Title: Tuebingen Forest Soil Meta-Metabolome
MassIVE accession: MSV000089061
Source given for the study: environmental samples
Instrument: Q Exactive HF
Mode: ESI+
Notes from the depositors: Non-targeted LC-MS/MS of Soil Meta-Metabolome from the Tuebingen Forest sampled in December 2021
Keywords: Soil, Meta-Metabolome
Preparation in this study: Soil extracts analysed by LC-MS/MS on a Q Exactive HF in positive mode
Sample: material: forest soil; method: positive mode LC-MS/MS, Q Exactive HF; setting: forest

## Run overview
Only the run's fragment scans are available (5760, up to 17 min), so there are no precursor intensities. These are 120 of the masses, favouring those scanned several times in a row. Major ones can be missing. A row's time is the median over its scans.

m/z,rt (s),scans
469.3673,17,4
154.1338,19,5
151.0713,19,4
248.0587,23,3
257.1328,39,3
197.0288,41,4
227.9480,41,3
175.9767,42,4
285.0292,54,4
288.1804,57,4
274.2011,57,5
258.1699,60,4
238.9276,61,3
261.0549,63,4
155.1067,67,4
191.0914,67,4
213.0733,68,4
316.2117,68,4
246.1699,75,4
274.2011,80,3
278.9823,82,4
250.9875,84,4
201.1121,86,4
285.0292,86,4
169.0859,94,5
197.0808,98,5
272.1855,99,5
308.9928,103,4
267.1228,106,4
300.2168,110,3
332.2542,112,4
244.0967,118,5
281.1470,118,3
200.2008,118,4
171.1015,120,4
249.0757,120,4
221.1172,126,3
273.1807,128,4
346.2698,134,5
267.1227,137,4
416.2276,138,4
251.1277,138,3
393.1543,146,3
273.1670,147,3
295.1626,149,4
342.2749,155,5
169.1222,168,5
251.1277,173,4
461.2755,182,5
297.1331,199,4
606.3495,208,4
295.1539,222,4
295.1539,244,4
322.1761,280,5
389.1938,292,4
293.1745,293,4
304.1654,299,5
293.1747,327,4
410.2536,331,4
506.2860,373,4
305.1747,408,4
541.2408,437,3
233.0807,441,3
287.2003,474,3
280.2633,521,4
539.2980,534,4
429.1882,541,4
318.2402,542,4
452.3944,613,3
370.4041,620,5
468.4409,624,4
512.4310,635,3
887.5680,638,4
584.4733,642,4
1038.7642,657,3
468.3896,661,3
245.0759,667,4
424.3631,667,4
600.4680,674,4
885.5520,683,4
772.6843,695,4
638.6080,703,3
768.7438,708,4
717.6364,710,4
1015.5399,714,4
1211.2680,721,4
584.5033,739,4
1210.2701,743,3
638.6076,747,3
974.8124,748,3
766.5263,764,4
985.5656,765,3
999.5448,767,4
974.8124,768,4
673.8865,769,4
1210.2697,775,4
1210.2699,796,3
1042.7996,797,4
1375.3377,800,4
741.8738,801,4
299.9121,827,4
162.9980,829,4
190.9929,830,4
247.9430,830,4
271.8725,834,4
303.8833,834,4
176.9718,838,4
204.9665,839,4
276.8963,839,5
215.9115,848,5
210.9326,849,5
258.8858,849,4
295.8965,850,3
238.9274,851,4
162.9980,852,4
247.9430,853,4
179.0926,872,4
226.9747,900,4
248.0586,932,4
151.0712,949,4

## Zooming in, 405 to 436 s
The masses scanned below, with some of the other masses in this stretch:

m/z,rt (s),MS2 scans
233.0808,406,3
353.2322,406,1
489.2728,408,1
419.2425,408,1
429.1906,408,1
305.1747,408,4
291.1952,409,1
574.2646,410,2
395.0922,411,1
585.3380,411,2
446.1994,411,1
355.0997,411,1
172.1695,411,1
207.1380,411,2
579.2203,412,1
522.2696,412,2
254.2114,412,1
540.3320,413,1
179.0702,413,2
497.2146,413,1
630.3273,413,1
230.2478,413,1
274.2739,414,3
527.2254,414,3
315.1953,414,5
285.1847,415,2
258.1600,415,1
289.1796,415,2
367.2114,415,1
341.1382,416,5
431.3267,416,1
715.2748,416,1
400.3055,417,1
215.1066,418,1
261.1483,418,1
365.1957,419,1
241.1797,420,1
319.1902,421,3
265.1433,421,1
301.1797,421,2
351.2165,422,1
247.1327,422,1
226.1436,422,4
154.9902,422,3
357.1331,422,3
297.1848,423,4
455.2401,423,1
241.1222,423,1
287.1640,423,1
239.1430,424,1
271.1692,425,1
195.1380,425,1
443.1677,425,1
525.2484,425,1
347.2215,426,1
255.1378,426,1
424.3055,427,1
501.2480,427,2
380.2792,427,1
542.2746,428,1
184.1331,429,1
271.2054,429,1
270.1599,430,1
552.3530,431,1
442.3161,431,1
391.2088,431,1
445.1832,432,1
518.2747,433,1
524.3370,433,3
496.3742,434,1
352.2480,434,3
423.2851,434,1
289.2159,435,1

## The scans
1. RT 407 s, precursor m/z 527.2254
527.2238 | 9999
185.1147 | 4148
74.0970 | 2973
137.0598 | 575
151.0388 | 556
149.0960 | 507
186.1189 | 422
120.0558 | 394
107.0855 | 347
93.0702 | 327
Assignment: Ion formula probably C27H36NaO9+. Another ion of the same compound would help confirm this.
Fragment ions: 93.0702 C7H9+; 107.0855 C8H11+; 137.0598 C8H9O2+; 151.0388 C8H7O3+; 185.1147 C8H18NaO3+; 527.2238 C27H36NaO9+ (precursor)

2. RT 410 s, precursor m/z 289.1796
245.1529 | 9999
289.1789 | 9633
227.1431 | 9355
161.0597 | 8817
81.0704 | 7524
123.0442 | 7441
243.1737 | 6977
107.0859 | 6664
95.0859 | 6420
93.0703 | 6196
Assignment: The ion is C18H25O3+.
Fragment ions: 81.0704 C6H9+; 93.0703 C7H9+ loss of C11H16O3; 95.0859 C7H11+ loss of C11H14O3; 107.0859 C8H11+ loss of C10H14O3; 123.0442 C7H7O2+ loss of C11H18O; 161.0597 C10H9O2+ loss of C8H16O; 227.1431 C16H19O+ loss of C2H6O2; 289.1789 C18H25O3+ (precursor)

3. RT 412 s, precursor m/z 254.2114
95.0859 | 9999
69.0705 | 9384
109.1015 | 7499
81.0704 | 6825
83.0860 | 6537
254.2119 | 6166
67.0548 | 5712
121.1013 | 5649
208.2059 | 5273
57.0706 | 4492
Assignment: The ion is C15H28NO2+.
Fragment ions: 57.0706 C4H9+ loss of C11H19NO2; 67.0548 C5H7+ loss of C10H21NO2; 69.0705 C5H9+ loss of C10H19NO2; 81.0704 C6H9+ loss of C9H19NO2; 83.0860 C6H11+ loss of C9H17NO2; 95.0859 C7H11+ loss of C8H17NO2; 109.1015 C8H13+ loss of C7H15NO2; 208.2059 C14H26N+ loss of CH2O2; 254.2119 C15H28NO2+ (precursor)

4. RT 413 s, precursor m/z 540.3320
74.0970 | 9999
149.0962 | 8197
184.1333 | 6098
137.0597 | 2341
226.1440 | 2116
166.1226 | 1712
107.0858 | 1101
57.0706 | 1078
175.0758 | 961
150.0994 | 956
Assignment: Fragments with one fitting formula: 166.1226 C10H16NO+, 107.0858 C8H11+, 74.0970 C4H12N+.

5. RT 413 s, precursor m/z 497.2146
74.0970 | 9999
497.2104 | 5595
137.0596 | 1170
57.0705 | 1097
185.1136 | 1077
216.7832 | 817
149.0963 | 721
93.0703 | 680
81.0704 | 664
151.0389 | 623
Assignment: Fragments with one fitting formula: 151.0389 C8H7O3+, 93.0703 C7H9+, 81.0704 C6H9+, 74.0970 C4H12N+, 57.0705 C4H9+.

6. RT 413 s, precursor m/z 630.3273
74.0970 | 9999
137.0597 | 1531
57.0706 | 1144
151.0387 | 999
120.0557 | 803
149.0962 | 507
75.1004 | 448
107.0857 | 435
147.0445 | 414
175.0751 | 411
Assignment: Fragments with one fitting formula: 120.0557 C6H6N3+, 74.0970 C4H12N+.

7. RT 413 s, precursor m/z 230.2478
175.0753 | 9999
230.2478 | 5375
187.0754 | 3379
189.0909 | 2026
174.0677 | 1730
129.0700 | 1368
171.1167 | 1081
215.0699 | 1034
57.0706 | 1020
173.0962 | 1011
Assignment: Ion formula probably C14H32NO+. Much of the strong signal is not assigned to this ion.

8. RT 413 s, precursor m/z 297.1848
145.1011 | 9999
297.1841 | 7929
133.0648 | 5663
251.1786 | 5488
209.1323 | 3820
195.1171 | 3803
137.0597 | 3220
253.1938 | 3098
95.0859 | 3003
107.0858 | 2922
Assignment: The ion is C20H25O2+.
Fragment ions: 95.0859 C7H11+; 107.0858 C8H11+ loss of C12H14O2; 133.0648 C9H9O+ loss of C11H16O; 137.0597 C8H9O2+ loss of C12H16; 195.1171 C15H15+ loss of C5H10O2; 209.1323 C16H17+ loss of C4H8O2; 297.1841 C20H25O2+ (precursor)

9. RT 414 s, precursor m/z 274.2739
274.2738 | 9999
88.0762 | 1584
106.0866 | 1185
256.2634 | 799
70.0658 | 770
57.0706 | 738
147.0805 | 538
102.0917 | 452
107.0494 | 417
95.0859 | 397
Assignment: The ion is C16H36NO2+.

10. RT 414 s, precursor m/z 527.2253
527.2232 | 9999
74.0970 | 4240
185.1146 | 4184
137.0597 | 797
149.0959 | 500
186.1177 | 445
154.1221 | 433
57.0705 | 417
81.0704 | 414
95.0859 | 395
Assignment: Fragments with one fitting formula: 95.0859 C7H11+, 81.0704 C6H9+, 74.0970 C4H12N+, 57.0705 C4H9+.

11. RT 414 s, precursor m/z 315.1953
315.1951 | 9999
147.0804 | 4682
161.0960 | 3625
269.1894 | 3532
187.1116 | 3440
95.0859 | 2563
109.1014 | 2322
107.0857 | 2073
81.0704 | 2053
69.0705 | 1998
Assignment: Likely formula C20H26O3 ([M+H]+, ion C20H27O3+). Class: Prenol lipids.
Fragment ions: 69.0705 C5H9+; 81.0704 C6H9+; 95.0859 C7H11+; 107.0857 C8H11+; 109.1014 C8H13+; 161.0960 C11H13O+ loss of C9H14O2; 187.1116 C13H15O+ loss of C7H12O2; 315.1951 C20H27O3+ (precursor)

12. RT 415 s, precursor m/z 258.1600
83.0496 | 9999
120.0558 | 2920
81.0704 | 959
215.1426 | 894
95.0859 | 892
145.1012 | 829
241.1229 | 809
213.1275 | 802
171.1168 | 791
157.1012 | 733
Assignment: Formula candidates: C15H20N3O+, score 0.75. Top candidate: [M+H]+ of C15H19N3O. Under C15H20N3O+: fragment formulas: 171.1168 C13H15+, 157.1012 C12H13+, 120.0558 C6H6N3+, 95.0859 C7H11+, 83.0496 C5H7O+, 81.0704 C6H9+.

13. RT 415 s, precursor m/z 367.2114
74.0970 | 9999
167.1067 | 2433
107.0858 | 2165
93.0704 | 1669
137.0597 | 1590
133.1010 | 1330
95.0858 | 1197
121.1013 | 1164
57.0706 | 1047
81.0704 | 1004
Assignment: Likely formula C20H30O6 ([M+H]+, ion C20H31O6+).
Fragment ions: 57.0706 C4H9+; 81.0704 C6H9+; 93.0704 C7H9+; 95.0858 C7H11+; 107.0858 C8H11+; 137.0597 C8H9O2+; 167.1067 C10H15O2+

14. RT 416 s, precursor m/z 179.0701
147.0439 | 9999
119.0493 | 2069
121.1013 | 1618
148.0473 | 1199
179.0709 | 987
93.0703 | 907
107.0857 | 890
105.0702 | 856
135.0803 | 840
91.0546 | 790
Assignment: Likely formula C10H10O3 ([M+H]+, ion C10H11O3+).
Fragment ions: 91.0546 C7H7+ loss of C3H4O3; 93.0703 C7H9+ loss of C3H2O3; 105.0702 C8H9+ loss of C2H2O3; 107.0857 C8H11+ loss of C2O3; 119.0493 C8H7O+ loss of C2H4O2; 147.0439 C9H7O2+ loss of CH4O; 179.0709 C10H11O3+ (precursor)

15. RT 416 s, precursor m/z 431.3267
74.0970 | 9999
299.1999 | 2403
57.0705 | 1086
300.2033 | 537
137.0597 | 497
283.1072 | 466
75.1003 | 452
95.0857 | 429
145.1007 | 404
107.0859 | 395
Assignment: Fragments with one fitting formula: 74.0970 C4H12N+. Formula candidates: C26H43N2O3+, score 0.50.

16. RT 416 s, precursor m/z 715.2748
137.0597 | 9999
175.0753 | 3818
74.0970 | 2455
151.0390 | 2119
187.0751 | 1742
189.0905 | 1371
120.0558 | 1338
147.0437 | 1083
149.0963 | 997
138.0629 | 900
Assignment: The ion is C40H43O12+.
Fragment ions: 137.0597 C8H9O2+; 147.0437 C9H7O2+; 151.0390 C8H7O3+; 175.0753 C11H11O2+; 187.0751 C12H11O2+; 189.0905 C12H13O2+

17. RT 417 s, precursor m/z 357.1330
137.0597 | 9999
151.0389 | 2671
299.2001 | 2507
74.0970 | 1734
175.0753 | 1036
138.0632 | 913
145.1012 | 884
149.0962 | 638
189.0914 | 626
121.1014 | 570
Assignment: Likely formula C20H20O6 ([M+H]+, ion C20H21O6+).
Ranked candidates: Pluviatilol, COc1cc(C2OCC3C(c4ccc5c(c4)OCO5)OCC23)ccc1O as [M+H]+: 0.24; 6-hydroxypinoresinol, COc1cc(C2OCC3C2COC3(O)c2ccc(O)c(OC)c2)ccc1O as [M+H-H2O]+: 0.09; not listed: 0.67
Fragment ions: 137.0597 C8H9O2+; 151.0389 C8H7O3+; 175.0753 C11H11O2+ loss of C9H10O4; 189.0914 C12H13O2+ loss of C8H8O4

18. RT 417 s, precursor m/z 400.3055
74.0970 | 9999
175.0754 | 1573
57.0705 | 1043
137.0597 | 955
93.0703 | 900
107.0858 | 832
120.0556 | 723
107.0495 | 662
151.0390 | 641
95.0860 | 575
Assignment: Ion formula probably C22H42NO5+.
Fragment ions: 57.0705 C4H9+; 74.0970 C4H12N+; 93.0703 C7H9+; 95.0860 C7H11+; 107.0495 C7H7O+; 107.0858 C8H11+; 137.0597 C8H9O2+; 151.0390 C8H7O3+; 175.0754 C11H11O2+

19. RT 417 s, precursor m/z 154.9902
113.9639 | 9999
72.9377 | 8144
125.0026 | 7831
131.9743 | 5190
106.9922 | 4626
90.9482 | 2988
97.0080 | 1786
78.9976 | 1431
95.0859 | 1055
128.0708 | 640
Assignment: Likely iron adduct ion: FeC4H7N2O+.

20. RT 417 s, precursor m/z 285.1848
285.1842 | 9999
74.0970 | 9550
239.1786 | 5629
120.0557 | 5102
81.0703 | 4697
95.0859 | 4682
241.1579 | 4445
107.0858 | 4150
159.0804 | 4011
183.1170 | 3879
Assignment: Ion formula probably C19H25O2+.
Fragment ions: 81.0703 C6H9+; 95.0859 C7H11+ loss of C12H14O2; 107.0858 C8H11+ loss of C11H14O2; 159.0804 C11H11O+ loss of C8H14O; 183.1170 C14H15+ loss of C5H10O2; 285.1842 C19H25O2+ (precursor)

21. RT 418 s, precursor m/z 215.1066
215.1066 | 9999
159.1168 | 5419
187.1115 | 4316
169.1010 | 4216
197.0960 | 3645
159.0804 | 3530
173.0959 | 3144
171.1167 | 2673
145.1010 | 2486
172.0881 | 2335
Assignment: The ion is C14H15O2+.
Fragment ions: 159.0804 C11H11O+ loss of C3H4O; 169.1010 C13H13+ loss of CH2O2; 171.1167 C13H15+ loss of CO2; 172.0881 C12H12O+•; 173.0959 C12H13O+ loss of C2H2O; 187.1115 C13H15O+ loss of CO; 197.0960 C14H13O+ loss of H2O; 215.1066 C14H15O2+ (precursor)

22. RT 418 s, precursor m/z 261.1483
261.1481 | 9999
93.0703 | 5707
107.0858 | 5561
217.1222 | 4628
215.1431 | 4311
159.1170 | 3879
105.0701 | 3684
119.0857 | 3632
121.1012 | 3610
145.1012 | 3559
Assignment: Level 3: related to the [M+H]+ ion of Eremofortin B, CC(C)=C1CC2(C)C(=CC1=O)C1OC1C(O)C2C, with +C (+12.0000 Da). So [M+H]+ of C16H20O3. The link is tentative.
Fragment ions: 93.0703 C7H9+ loss of C9H12O3; 105.0701 C8H9+ loss of C8H12O3; 107.0858 C8H11+ loss of C8H10O3; 119.0857 C9H11+ loss of C7H10O3; 215.1431 C15H19O+ loss of CH2O2; 261.1481 C16H21O3+ (precursor)

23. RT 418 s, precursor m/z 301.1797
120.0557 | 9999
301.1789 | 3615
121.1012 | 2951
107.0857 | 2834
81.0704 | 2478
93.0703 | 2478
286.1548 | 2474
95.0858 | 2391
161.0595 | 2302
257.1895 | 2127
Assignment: The ion is C19H25O3+.
Fragment ions: 81.0704 C6H9+; 93.0703 C7H9+; 95.0858 C7H11+; 107.0857 C8H11+ loss of C11H14O3; 161.0595 C10H9O2+ loss of C9H16O; 301.1789 C19H25O3+ (precursor)

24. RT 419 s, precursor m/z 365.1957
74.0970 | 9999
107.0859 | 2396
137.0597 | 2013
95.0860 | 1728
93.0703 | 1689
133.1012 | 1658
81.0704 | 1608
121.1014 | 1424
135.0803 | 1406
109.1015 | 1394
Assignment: Likely formula C20H28O6 ([M+H]+, ion C20H29O6+).
Fragment ions: 81.0704 C6H9+; 93.0703 C7H9+; 95.0860 C7H11+; 107.0859 C8H11+; 109.1015 C8H13+; 137.0597 C8H9O2+

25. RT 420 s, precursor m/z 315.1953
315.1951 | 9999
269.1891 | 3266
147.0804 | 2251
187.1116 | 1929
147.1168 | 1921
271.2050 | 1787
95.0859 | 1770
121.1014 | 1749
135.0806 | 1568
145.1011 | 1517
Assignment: The ion is C20H27O3+.
Fragment ions: 95.0859 C7H11+; 147.1168 C11H15+ loss of C9H12O3; 187.1116 C13H15O+ loss of C7H12O2; 315.1951 C20H27O3+ (precursor)

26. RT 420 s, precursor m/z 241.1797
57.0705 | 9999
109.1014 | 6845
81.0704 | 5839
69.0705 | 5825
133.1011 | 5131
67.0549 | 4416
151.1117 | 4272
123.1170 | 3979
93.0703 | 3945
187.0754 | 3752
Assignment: The ion is C14H25O3+.
Fragment ions: 57.0705 C4H9+ loss of C10H16O3; 67.0549 C5H7+ loss of C9H18O3; 69.0705 C5H9+ loss of C9H16O3; 81.0704 C6H9+ loss of C8H16O3; 93.0703 C7H9+ loss of C7H16O3; 109.1014 C8H13+ loss of C6H12O3; 123.1170 C9H15+ loss of C5H10O3; 151.1117 C10H15O+ loss of C4H10O2

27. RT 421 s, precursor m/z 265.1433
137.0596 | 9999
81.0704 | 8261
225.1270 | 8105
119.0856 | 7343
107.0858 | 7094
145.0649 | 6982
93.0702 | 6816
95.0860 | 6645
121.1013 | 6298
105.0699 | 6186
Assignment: The ion is C15H21O4+.
Ranked candidates for C15H20O4 [M+H]+: C=C1C(=O)OCC1CC=C(C)CC1CC(C)C(=O)O1: 0.32; not listed: 0.68
Fragment ions: 81.0704 C6H9+ loss of C9H12O4; 93.0702 C7H9+ loss of C8H12O4; 95.0860 C7H11+ loss of C8H10O4; 105.0699 C8H9+ loss of C7H12O4; 107.0858 C8H11+ loss of C7H10O4; 119.0856 C9H11+ loss of C6H10O4; 137.0596 C8H9O2+ loss of C7H12O2; 145.0649 C10H9O+ loss of C5H12O3

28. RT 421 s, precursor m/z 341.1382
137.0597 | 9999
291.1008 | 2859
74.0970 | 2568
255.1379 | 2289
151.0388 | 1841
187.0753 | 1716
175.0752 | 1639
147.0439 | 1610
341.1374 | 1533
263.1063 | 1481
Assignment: The ion is C20H21O5+.
Ranked candidates: pinoresinol, COc1cc(C2OCC3C(c4ccc(O)c(OC)c4)OCC23)ccc1O as [M+H-H2O]+: 0.23; COc1cc(C2OCC3C(c4ccc5c(c4)CO5)OCC23)ccc1O as [M+H]+: 0.03; not listed: 0.74
Fragment ions: 137.0597 C8H9O2+; 147.0439 C9H7O2+ loss of C11H14O3; 151.0388 C8H7O3+ loss of C12H14O2; 175.0752 C11H11O2+ loss of C9H10O3; 187.0753 C12H11O2+ loss of C8H10O3; 255.1379 C17H19O2+ loss of C3H2O3; 263.1063 C18H15O2+ loss of C2H6O3; 341.1374 C20H21O5+ (precursor)

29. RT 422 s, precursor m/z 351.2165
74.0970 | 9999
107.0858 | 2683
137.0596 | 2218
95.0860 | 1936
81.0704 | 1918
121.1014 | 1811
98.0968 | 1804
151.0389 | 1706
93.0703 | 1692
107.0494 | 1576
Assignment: Likely formula C20H30O5 ([M+H]+, ion C20H31O5+).
Fragment ions: 81.0704 C6H9+; 93.0703 C7H9+; 95.0860 C7H11+; 107.0494 C7H7O+; 107.0858 C8H11+; 137.0596 C8H9O2+; 151.0389 C8H7O3+

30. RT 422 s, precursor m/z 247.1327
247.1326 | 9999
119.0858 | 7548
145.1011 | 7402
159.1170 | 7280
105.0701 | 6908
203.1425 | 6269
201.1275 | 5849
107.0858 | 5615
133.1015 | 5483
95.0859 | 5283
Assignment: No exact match. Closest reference: Damsin, C=C1C(=O)OC2C1CCC(C)C1CCC(=O)C12C ([M+H]+ 249.1485), shifted by -2.0157 (-H2). Ion C15H19O3+, neutral C15H18O3. The link is tentative.
Fragment ions: 95.0859 C7H11+ loss of C8H8O3; 105.0701 C8H9+ loss of C7H10O3; 107.0858 C8H11+ loss of C7H8O3; 119.0858 C9H11+ loss of C6H8O3; 201.1275 C14H17O+ loss of CH2O2; 247.1326 C15H19O3+ (precursor)

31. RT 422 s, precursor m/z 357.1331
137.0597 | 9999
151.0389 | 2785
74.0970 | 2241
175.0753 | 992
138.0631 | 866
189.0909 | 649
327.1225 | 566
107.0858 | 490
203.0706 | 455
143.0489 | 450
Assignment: The ion is C20H21O6+.
Fragment ions: 107.0858 C8H11+; 137.0597 C8H9O2+; 143.0489 C10H7O+; 151.0389 C8H7O3+; 175.0753 C11H11O2+ loss of C9H10O4; 189.0909 C12H13O2+ loss of C8H8O4; 203.0706 C12H11O3+ loss of C8H10O3; 327.1225 C19H19O5+ loss of CH2O

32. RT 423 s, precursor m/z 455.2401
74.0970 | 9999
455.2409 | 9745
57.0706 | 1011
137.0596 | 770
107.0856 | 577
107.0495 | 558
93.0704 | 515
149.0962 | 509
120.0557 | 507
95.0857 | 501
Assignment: Fragments with one fitting formula: 120.0557 C6H6N3+, 107.0856 C8H11+, 107.0495 C7H7O+, 95.0857 C7H11+, 93.0704 C7H9+, 74.0970 C4H12N+. Formula candidates: C23H31N6O4+, score 0.20.

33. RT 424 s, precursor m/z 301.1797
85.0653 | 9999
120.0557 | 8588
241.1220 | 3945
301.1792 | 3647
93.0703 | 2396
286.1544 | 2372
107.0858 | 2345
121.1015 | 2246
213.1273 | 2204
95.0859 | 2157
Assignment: The ion is C19H25O3+.
Fragment ions: 85.0653 C5H9O+; 93.0703 C7H9+; 95.0859 C7H11+; 107.0858 C8H11+ loss of C11H14O3; 213.1273 C15H17O+ loss of C4H8O2; 241.1220 C16H17O2+ loss of C3H8O; 301.1792 C19H25O3+ (precursor)

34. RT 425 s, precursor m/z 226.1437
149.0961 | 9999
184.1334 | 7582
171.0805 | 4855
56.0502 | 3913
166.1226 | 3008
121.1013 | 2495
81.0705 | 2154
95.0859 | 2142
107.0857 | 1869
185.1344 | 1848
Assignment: The ion is C12H20NO3+.
Fragment ions: 56.0502 C3H6N+ loss of C9H14O3; 81.0705 C6H9+ loss of C6H11NO3; 95.0859 C7H11+ loss of C5H9NO3; 107.0857 C8H11+ loss of C4H9NO3; 166.1226 C10H16NO+ loss of C2H4O2; 184.1334 C10H18NO2+ loss of C2H2O

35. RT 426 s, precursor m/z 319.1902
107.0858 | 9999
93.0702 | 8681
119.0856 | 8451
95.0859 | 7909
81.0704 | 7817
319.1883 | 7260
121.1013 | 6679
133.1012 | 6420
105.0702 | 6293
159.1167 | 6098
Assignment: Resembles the [M+H]+ spectrum of 7-ethenyl-1,4a,7-trimethyl-6-oxo-2,3,4,8,8a,9,10,10a-octahydrophenanthrene-1-carboxylic acid (C=CC1(C)CC2CCC3C(C)(C(=O)O)CCCC3(C)C2=CC1=O, m/z 317.2111); the precursor differs by +O -CH2. Formula C19H26O4, [M+H]+. The scaffold is a hypothesis.
Fragment ions: 81.0704 C6H9+; 93.0702 C7H9+; 95.0859 C7H11+; 105.0702 C8H9+; 107.0858 C8H11+; 119.0856 C9H11+; 319.1883 C19H27O4+ (precursor)

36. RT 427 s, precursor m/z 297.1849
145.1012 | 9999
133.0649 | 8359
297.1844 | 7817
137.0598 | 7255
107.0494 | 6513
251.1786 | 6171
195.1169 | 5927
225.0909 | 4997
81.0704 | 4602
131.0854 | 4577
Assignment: The ion is C20H25O2+.
Fragment ions: 81.0704 C6H9+; 107.0494 C7H7O+ loss of C13H18O; 133.0649 C9H9O+ loss of C11H16O; 137.0598 C8H9O2+ loss of C12H16; 195.1169 C15H15+ loss of C5H10O2; 225.0909 C15H13O2+ loss of C5H12; 297.1844 C20H25O2+ (precursor)

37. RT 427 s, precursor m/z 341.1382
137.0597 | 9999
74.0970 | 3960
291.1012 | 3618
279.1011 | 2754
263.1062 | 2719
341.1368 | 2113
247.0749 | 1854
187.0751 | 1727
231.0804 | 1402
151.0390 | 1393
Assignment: The ion is C20H21O5+.
Ranked candidates: pinoresinol, COc1cc(C2OCC3C(c4ccc(O)c(OC)c4)OCC23)ccc1O as [M+H-H2O]+: 0.23; COc1cc(C2OCC3C(c4ccc5c(c4)CO5)OCC23)ccc1O as [M+H]+: 0.03; not listed: 0.74
Fragment ions: 137.0597 C8H9O2+; 151.0390 C8H7O3+ loss of C12H14O2; 187.0751 C12H11O2+ loss of C8H10O3; 231.0804 C17H11O+; 247.0749 C17H11O2+; 341.1368 C20H21O5+ (precursor)

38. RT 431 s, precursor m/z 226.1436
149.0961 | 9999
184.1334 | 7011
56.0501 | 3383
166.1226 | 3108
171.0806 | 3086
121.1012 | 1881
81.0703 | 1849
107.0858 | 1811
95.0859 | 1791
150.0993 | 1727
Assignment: The ion is C12H20NO3+.
Fragment ions: 56.0501 C3H6N+ loss of C9H14O3; 81.0703 C6H9+ loss of C6H11NO3; 95.0859 C7H11+ loss of C5H9NO3; 107.0858 C8H11+ loss of C4H9NO3; 166.1226 C10H16NO+ loss of C2H4O2; 184.1334 C10H18NO2+ loss of C2H2O

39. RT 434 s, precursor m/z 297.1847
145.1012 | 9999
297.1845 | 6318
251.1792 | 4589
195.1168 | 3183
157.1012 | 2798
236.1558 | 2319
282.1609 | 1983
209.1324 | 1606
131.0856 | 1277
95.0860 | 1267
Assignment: The ion is C20H25O2+.
Fragment ions: 95.0860 C7H11+; 157.1012 C12H13+ loss of C8H12O2; 195.1168 C15H15+ loss of C5H10O2; 209.1324 C16H17+ loss of C4H8O2; 236.1558 C18H20+•; 251.1792 C19H23+ loss of CH2O2; 297.1845 C20H25O2+ (precursor)

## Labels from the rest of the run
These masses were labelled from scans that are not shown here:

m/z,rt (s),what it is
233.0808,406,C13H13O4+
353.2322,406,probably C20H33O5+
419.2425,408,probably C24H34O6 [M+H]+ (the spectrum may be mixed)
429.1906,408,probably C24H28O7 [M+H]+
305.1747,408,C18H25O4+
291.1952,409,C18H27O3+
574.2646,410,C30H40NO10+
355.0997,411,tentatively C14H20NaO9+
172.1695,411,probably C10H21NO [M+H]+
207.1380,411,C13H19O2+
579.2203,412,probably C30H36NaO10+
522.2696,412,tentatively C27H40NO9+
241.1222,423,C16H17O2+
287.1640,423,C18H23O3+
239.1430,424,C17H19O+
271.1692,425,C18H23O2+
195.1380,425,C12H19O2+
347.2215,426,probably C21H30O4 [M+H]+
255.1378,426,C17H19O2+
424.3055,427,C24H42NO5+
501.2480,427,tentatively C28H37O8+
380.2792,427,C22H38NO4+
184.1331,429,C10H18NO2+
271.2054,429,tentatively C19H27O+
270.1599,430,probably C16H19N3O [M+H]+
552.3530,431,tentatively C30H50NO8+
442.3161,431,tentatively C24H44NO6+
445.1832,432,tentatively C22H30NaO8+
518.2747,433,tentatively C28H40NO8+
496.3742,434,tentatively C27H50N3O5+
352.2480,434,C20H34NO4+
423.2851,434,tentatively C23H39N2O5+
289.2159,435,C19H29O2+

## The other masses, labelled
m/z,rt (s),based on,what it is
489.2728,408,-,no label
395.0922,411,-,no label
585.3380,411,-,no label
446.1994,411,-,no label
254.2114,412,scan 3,C15H28NO2+
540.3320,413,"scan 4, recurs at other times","no label (perhaps background, or a peak's tail)"
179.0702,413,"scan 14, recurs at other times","probably C10H10O3 [M+H]+ (perhaps background, or a peak's tail)"
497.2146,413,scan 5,no label
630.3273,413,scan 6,no label
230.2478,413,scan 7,tentatively C14H32NO+ (the spectrum may be mixed)
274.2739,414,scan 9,probably C16H36NO2+
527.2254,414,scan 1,tentatively C27H36NaO9+
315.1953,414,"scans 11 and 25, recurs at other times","probably C20H26O3 [M+H]+ (perhaps background, or a peak's tail)"
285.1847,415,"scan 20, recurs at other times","tentatively C19H25O2+ (perhaps background, or a peak's tail)"
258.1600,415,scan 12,no label
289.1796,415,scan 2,C18H25O3+
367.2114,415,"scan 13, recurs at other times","probably C20H30O6 [M+H]+ (perhaps background, or a peak's tail)"
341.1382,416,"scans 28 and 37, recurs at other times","C20H21O5+ (perhaps background, or a peak's tail)"
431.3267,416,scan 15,no label
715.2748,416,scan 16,C40H43O12+
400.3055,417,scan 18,tentatively C22H42NO5+
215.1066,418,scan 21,C14H15O2+
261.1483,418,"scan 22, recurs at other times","probably C16H20O3 [M+H]+ (perhaps background, or a peak's tail)"
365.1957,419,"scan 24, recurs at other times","probably C20H28O6 [M+H]+ (perhaps background, or a peak's tail)"
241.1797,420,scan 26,C14H25O3+
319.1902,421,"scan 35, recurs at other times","probably C19H26O4 [M+H]+ (perhaps background, or a peak's tail)"
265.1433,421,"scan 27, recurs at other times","C15H21O4+ (perhaps background, or a peak's tail)"
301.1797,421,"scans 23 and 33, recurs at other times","C19H25O3+ (perhaps background, or a peak's tail)"
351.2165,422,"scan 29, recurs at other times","probably C20H30O5 [M+H]+ (perhaps background, or a peak's tail)"
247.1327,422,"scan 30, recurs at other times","probably C15H18O3 [M+H]+ (perhaps background, or a peak's tail)"
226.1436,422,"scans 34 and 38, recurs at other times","C12H20NO3+ (perhaps background, or a peak's tail)"
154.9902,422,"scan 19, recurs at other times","probably an iron adduct ion (perhaps background, or a peak's tail)"
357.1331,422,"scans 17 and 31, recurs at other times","probably C20H20O6 [M+H]+ (perhaps background, or a peak's tail)"
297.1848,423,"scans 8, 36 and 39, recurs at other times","C20H25O2+ (perhaps background, or a peak's tail)"
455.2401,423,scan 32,no label
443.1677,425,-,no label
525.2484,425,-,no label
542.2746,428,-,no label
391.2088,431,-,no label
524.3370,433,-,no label